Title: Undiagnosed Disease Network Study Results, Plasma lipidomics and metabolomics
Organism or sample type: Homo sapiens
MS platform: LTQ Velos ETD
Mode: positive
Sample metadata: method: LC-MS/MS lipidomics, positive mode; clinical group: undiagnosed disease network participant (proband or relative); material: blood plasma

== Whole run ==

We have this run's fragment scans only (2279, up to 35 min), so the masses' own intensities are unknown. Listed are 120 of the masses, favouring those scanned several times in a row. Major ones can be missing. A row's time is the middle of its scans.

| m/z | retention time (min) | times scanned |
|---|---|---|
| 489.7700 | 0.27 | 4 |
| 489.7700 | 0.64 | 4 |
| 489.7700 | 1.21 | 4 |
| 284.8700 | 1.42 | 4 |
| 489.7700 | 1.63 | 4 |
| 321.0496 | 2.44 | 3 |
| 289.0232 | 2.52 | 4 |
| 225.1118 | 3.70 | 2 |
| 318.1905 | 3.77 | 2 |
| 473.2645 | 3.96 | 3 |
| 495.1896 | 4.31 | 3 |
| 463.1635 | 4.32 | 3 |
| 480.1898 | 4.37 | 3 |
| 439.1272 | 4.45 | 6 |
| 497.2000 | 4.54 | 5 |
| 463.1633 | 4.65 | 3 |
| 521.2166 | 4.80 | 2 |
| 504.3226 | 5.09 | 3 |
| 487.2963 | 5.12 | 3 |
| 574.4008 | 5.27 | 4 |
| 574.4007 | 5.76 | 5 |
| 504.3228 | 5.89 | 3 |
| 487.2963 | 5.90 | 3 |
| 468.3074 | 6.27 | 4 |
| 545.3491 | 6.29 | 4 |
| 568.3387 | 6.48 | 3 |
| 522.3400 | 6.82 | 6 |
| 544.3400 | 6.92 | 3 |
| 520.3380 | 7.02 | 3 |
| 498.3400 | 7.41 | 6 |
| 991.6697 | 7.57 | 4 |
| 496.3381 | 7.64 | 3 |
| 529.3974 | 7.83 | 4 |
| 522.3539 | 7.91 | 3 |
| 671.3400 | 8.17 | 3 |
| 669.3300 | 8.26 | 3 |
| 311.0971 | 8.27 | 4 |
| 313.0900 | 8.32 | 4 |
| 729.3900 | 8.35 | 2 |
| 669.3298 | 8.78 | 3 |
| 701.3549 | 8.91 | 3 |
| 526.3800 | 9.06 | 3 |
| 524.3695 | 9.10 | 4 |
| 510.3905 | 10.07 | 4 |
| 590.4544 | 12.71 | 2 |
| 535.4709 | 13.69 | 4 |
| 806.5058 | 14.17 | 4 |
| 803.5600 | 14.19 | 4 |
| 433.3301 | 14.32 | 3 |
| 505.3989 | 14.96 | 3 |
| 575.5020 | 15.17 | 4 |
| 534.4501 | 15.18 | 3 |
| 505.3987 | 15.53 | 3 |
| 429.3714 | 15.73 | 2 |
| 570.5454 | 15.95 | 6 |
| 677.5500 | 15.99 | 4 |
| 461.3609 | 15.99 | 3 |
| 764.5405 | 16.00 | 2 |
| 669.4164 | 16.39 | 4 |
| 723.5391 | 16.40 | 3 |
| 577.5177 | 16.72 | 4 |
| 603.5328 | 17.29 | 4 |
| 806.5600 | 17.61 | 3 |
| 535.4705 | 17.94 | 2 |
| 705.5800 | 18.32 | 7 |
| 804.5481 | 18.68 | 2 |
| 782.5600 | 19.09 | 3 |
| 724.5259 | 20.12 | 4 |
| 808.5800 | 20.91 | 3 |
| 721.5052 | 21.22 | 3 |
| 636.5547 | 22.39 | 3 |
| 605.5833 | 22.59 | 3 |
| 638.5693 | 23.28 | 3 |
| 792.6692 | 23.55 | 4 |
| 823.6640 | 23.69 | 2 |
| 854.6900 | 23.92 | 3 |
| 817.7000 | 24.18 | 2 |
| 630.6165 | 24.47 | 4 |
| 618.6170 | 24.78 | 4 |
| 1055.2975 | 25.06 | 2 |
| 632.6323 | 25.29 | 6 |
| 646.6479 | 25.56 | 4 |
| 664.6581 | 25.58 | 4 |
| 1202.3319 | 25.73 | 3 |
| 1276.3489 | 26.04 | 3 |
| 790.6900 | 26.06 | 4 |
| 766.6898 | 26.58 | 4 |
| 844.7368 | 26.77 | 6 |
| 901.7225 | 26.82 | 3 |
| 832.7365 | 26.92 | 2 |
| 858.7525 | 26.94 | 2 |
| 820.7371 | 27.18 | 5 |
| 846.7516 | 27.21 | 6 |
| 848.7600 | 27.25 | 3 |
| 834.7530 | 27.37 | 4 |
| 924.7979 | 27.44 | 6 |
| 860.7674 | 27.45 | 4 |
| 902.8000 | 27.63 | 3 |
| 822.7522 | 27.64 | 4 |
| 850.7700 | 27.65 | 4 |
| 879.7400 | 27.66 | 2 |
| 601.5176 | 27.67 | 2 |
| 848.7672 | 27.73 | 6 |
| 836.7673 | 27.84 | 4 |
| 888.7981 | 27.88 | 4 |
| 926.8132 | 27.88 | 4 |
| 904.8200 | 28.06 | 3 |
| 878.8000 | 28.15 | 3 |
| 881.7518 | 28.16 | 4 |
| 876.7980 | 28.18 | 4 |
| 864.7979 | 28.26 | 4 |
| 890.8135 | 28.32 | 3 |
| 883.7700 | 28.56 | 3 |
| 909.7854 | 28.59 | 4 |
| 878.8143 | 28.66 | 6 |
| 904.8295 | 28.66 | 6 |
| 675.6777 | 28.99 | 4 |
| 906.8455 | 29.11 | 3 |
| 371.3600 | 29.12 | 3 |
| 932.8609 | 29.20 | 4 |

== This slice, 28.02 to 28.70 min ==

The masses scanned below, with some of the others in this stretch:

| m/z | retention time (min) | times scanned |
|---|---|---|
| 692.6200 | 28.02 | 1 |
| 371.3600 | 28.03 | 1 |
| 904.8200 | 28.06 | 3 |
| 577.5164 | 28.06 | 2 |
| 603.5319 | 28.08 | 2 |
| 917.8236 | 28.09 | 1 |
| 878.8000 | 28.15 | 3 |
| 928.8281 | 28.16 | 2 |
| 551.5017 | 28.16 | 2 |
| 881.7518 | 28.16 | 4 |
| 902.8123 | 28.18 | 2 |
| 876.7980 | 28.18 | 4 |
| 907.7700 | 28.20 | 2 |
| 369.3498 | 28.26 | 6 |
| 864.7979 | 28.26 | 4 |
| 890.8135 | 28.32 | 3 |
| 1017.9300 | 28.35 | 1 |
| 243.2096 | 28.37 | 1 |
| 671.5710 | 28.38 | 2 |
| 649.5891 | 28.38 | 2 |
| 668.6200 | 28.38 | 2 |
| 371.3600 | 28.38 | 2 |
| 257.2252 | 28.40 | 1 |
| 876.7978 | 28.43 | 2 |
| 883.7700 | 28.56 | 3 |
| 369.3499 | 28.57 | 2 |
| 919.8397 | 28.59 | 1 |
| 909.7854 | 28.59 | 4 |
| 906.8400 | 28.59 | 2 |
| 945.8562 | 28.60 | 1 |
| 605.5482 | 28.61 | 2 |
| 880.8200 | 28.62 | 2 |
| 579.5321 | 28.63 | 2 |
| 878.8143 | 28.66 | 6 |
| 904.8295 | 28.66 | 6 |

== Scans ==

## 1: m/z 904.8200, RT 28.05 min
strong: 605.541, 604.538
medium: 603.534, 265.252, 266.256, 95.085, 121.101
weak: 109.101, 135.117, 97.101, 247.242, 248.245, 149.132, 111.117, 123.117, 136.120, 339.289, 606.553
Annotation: Ion formula probably C57H108NO6+. What was isolated is the M+2 isotope of that ion.

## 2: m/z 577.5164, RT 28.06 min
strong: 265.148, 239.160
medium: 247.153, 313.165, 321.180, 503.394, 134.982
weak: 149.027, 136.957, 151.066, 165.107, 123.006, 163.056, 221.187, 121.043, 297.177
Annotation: Ion formula C37H69O4+; adduct and structure open. A better scan would help confirm this. Much of the strong signal is not assigned to this ion.

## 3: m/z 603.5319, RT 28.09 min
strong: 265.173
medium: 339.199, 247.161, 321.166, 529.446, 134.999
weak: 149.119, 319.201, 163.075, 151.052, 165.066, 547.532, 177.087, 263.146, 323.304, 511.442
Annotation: Ion formula probably C39H71O4+. A better scan would help confirm this. Much of the strong signal is not assigned to this ion.

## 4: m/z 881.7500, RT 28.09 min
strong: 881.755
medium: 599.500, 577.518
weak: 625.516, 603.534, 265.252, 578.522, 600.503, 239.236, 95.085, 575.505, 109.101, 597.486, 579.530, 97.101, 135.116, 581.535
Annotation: C55H102NaO6+; most likely C55H102O6 as [M+Na]+. No structure assigned. Confidence 0.94.
Fragment ions:
881.755 = precursor
625.516 = C39H70NaO4+
603.534 = C39H71O4+
597.486 = C37H66NaO4+
579.530 = C35H72NaO4+
577.518 = C37H69O4+
265.252 = C18H33O+
239.236 = C16H31O+
109.101 = C8H13+
95.085 = C7H11+

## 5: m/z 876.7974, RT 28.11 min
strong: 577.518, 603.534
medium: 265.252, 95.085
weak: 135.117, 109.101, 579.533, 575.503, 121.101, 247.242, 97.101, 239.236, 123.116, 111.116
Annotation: Appears at about the same time as scan 4, and the two masses fit one molecule, C55H102O6, as [M+Na]+ there and [M+NH4]+ here. Lipid: TG 52:2 (C55H102O6, [M+NH4]+).
Fragment ions:
603.534 = C39H71O4+
579.533 = C37H71O4+
577.518 = C37H69O4+
575.503 = C37H67O4+
265.252 = C18H33O+
247.242 = C18H31+
239.236 = C16H31O+
135.117 = C10H15+
123.116 = C9H15+
121.101 = C9H13+
109.101 = C8H13+
97.101 = C7H13+
95.085 = C7H11+

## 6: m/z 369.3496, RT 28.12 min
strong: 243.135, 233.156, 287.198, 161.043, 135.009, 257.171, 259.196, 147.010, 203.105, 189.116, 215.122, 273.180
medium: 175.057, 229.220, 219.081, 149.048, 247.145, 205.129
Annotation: Ion formula C27H45+; adduct and structure open. A better scan would help confirm this. Much of the strong signal is not assigned to this ion.

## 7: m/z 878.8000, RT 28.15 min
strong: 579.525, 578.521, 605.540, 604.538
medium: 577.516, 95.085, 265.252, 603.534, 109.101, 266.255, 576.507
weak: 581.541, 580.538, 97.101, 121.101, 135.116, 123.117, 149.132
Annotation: Small ions: 149.132 C11H17+, 135.116 C10H15+, 123.117 C9H15+, 121.101 C9H13+, 109.101 C8H13+, 97.101 C7H13+, 95.085 C7H11+. No confident formula. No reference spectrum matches.

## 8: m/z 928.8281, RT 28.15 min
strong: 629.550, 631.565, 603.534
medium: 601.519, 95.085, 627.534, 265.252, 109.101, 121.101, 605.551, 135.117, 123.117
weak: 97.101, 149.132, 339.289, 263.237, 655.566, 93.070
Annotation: [M+NH4]+ of TG 56:4, C59H106O6 (rule-based lipid annotation).
Fragment ions:
655.566 = C43H75O4+
631.565 = C41H75O4+
629.550 = C41H73O4+
627.534 = C41H71O4+
605.551 = C39H73O4+
603.534 = C39H71O4+
601.519 = C39H69O4+
339.289 = C21H39O3+
265.252 = C18H33O+
263.237 = C18H31O+
149.132 = C11H17+
135.117 = C10H15+
123.117 = C9H15+
121.101 = C9H13+
109.101 = C8H13+
97.101 = C7H13+
95.085 = C7H11+
93.070 = C7H9+

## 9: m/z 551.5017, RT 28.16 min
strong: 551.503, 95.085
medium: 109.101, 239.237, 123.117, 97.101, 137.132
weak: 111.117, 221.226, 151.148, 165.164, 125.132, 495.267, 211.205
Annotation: Ion formula C35H67O4+; adduct and structure open. Confidence 1.00.
Fragment ions:
551.503 = precursor
239.237 = C16H31O+
221.226 = C16H29+
211.205 = C14H27O+
165.164 = C12H21+
151.148 = C11H19+
137.132 = C10H17+
125.132 = C9H17+
123.117 = C9H15+
111.117 = C8H15+
109.101 = C8H13+
97.101 = C7H13+
95.085 = C7H11+

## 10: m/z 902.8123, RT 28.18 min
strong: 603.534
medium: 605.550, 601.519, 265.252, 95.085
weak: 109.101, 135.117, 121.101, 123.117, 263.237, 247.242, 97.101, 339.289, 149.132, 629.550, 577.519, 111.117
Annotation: Level 3: TG 54:3 | C57H104O6 | [M+NH4]+. Only the total of carbons and double bonds is known.
Fragment ions:
629.550 = C41H73O4+
605.550 = C39H73O4+
603.534 = C39H71O4+
601.519 = C39H69O4+
339.289 = C21H39O3+
265.252 = C18H33O+
263.237 = C18H31O+
247.242 = C18H31+
149.132 = C11H17+
135.117 = C10H15+
123.117 = C9H15+
121.101 = C9H13+
109.101 = C8H13+
97.101 = C7H13+
95.085 = C7H11+

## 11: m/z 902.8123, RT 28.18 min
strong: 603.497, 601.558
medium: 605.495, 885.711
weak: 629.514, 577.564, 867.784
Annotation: Ion formula C57H108NO6+; adduct and structure open. A better scan would help confirm this.

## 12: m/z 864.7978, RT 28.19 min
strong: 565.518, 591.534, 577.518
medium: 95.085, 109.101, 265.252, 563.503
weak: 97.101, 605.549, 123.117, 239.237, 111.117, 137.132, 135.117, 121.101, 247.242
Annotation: triacylglycerol; TG 51:1; C54H102O6; [M+NH4]+. Sum composition; the individual chains are not resolved.
Fragment ions:
605.549 = C39H73O4+
591.534 = C38H71O4+
577.518 = C37H69O4+
565.518 = C36H69O4+
563.503 = C36H67O4+
265.252 = C18H33O+
239.237 = C16H31O+
137.132 = C10H17+
135.117 = C10H15+
123.117 = C9H15+
121.101 = C9H13+
111.117 = C8H15+
109.101 = C8H13+
97.101 = C7H13+
95.085 = C7H11+

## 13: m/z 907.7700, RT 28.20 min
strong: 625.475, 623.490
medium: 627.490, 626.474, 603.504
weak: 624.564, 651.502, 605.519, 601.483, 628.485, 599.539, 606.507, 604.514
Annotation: Elutes with scan 10, and together they fit one molecule, C57H104O6, as [M+NH4]+ there and [M+Na]+ here. So this ion is probably C57H104NaO6+.

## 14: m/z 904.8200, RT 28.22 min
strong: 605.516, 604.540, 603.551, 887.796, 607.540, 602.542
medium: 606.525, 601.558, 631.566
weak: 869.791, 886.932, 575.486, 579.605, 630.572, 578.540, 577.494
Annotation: Ion formula probably C57H108NO6+. What was isolated is the M+2 isotope of that ion.

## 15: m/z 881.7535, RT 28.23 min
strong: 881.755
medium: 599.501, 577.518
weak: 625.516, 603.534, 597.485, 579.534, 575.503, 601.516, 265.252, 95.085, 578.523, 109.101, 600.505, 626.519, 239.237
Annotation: Elutes with scan 5, and together they fit one molecule, C55H102O6, as [M+NH4]+ there and [M+Na]+ here. That would make the ion C55H102NaO6+.
Fragment ions:
881.755 = precursor
625.516 = C39H70NaO4+
603.534 = C39H71O4+
597.485 = C37H66NaO4+
577.518 = C37H69O4+
575.503 = C37H67O4+
265.252 = C18H33O+
239.237 = C16H31O+
109.101 = C8H13+
95.085 = C7H11+

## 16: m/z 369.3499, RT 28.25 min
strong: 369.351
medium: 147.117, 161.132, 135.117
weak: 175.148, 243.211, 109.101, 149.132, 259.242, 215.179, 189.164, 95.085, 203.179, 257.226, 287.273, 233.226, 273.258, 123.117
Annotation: Ion formula C27H45+; adduct and structure open. Confidence 1.00.
Fragment ions:
369.351 = precursor
287.273 = C21H35+ (C6H10 lost)
273.258 = C20H33+ (C7H12 lost)
259.242 = C19H31+
257.226 = C19H29+
243.211 = C18H27+
233.226 = C17H29+
215.179 = C16H23+
203.179 = C15H23+
189.164 = C14H21+
175.148 = C13H19+
161.132 = C12H17+
149.132 = C11H17+
147.117 = C11H15+
135.117 = C10H15+
123.117 = C9H15+
109.101 = C8H13+
95.085 = C7H11+

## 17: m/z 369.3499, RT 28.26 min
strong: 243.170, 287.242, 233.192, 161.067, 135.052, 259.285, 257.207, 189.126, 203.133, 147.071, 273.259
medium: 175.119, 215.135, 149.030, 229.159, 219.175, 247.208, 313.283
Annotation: Ion formula probably C27H45+. A better scan would help confirm this. Much of the strong signal is not assigned to this ion.

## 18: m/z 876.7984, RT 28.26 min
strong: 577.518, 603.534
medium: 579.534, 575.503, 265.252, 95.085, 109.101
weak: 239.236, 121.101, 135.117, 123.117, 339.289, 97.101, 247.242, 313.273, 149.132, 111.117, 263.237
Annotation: Elutes with scan 4, and the two masses fit one molecule, C55H102O6, as [M+Na]+ there and [M+NH4]+ here. [M+NH4]+ of TG 52:2, C55H102O6 (rule-based lipid annotation).
Fragment ions:
603.534 = C39H71O4+
579.534 = C37H71O4+
577.518 = C37H69O4+
575.503 = C37H67O4+
339.289 = C21H39O3+
313.273 = C19H37O3+
265.252 = C18H33O+
247.242 = C18H31+
239.236 = C16H31O+
149.132 = C11H17+
135.117 = C10H15+
123.117 = C9H15+
121.101 = C9H13+
111.117 = C8H15+
109.101 = C8H13+
97.101 = C7H13+
95.085 = C7H11+

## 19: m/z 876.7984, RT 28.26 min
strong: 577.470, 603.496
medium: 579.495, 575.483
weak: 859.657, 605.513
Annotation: Appears at about the same time as scan 4, and together they fit one molecule, C55H102O6, as [M+Na]+ there and [M+NH4]+ here. So this ion is probably C55H106NO6+.
Fragment ions:
577.470 = C35H63NO5+•

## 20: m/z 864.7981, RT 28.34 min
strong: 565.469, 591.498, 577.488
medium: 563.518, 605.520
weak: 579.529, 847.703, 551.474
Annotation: Ion formula C54H106NO6+; adduct and structure open. A better scan would help confirm this. Much of the strong signal is not assigned to this ion.

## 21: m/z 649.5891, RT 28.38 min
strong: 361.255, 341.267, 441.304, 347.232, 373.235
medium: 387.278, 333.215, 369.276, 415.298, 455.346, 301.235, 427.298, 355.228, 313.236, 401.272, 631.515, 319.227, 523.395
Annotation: Ion formula probably C45H77O2+. A better scan would help confirm this. Much of the strong signal is not assigned to this ion.

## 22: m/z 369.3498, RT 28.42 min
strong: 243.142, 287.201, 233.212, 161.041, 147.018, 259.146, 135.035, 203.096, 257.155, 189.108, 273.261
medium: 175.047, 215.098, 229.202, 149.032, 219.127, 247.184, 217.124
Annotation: Ion formula C27H45+; adduct and structure open. A better scan would help confirm this. Much of the strong signal is not assigned to this ion.

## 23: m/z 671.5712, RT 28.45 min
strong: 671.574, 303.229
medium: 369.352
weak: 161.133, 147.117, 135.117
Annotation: Tentatively the lipid CE 18:2 (C45H76O2, [M+Na]+). Confidence 0.58.
Fragment ions:
671.574 = precursor
369.352 = C27H45+
303.229 = C18H32NaO2+
161.133 = C12H17+
147.117 = C11H15+

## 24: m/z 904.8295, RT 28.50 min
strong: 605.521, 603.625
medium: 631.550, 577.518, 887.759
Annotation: Ion formula probably C57H110NO6+. Much of the strong signal is not assigned to this ion.

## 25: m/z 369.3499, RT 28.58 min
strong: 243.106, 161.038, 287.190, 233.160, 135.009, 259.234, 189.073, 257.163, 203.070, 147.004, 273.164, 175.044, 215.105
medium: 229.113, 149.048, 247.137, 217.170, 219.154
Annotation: Ion formula C27H45+; adduct and structure open. A better scan would help confirm this. Much of the strong signal is not assigned to this ion.

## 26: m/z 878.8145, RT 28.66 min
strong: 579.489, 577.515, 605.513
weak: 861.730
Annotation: Ion formula probably C55H108NO6+.

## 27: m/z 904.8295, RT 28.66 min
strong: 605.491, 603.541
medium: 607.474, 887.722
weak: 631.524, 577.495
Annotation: Ion formula probably C57H110NO6+. Much of the strong signal is not assigned to this ion.

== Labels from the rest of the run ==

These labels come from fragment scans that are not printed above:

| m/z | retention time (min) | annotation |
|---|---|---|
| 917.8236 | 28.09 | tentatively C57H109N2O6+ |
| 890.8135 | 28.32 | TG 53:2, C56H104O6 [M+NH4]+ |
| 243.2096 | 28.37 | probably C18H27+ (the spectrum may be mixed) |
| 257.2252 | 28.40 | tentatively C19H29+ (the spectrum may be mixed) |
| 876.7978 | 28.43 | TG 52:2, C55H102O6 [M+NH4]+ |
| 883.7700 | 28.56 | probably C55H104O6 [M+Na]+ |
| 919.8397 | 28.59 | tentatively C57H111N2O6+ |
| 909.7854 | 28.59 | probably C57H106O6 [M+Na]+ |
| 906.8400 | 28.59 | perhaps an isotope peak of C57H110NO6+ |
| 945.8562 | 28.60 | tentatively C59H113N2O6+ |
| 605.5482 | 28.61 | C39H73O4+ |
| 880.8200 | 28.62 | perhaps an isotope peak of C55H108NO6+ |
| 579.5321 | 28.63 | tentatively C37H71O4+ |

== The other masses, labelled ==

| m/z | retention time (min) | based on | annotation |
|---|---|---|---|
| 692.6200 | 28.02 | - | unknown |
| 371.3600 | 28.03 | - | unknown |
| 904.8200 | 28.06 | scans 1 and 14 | perhaps an isotope peak of C57H108NO6+ |
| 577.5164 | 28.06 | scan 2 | probably C37H69O4+ (the spectrum may be mixed) |
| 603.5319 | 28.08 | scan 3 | tentatively C39H71O4+ (the spectrum may be mixed) |
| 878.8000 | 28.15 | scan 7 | unknown |
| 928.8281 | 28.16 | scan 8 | TG 56:4, C59H106O6 [M+NH4]+ |
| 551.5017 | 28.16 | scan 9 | C35H67O4+ |
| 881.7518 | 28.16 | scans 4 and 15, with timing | probably [M+Na]+ of the molecule that gives 876.7980 (TG 52:2) |
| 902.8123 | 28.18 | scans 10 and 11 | TG 54:3, C57H104O6 [M+NH4]+ |
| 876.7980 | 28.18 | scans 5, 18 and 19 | TG 52:2, C55H102O6 [M+NH4]+ |
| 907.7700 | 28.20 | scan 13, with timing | probably [M+Na]+ of the molecule that gives 902.8123 (TG 54:3) |
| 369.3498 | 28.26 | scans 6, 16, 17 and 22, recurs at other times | probably C27H45+ (the spectrum may be mixed) (perhaps background, or a peak's tail) |
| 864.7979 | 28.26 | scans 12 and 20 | TG 51:1, C54H102O6 [M+NH4]+ |
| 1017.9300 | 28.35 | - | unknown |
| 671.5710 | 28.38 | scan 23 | tentatively CE 18:2, C45H76O2 [M+Na]+ |
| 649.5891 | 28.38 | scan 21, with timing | probably [M+H]+ of the molecule that gives 671.5710 (tentatively CE 18:2) |
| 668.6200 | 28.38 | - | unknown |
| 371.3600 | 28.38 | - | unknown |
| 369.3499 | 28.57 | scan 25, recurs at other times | probably C27H45+ (the spectrum may be mixed) (perhaps background, or a peak's tail) |
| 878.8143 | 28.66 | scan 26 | tentatively C55H108NO6+ |
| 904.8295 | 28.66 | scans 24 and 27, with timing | probably [M+NH4]+ of the molecule that gives 909.7854 (C57H106O6) |

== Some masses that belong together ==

- At 28.18 min, 2 masses probably come from one molecule, TG 54:3 (C57H104O6): 902.8123 [M+NH4]+ and 907.7700 [M+Na]+.
- At 28.18 min, 2 masses probably come from one molecule, TG 52:2 (C55H102O6): 876.7980 [M+NH4]+ and 881.7518 [M+Na]+.
- At 28.38 min, 2 masses probably come from one molecule, tentatively CE 18:2 (C45H76O2): 671.5710 [M+Na]+ and 649.5891 [M+H]+.
- At 28.59 min, 2 masses probably come from one molecule, C57H106O6: 909.7854 [M+Na]+ and 904.8295 [M+NH4]+.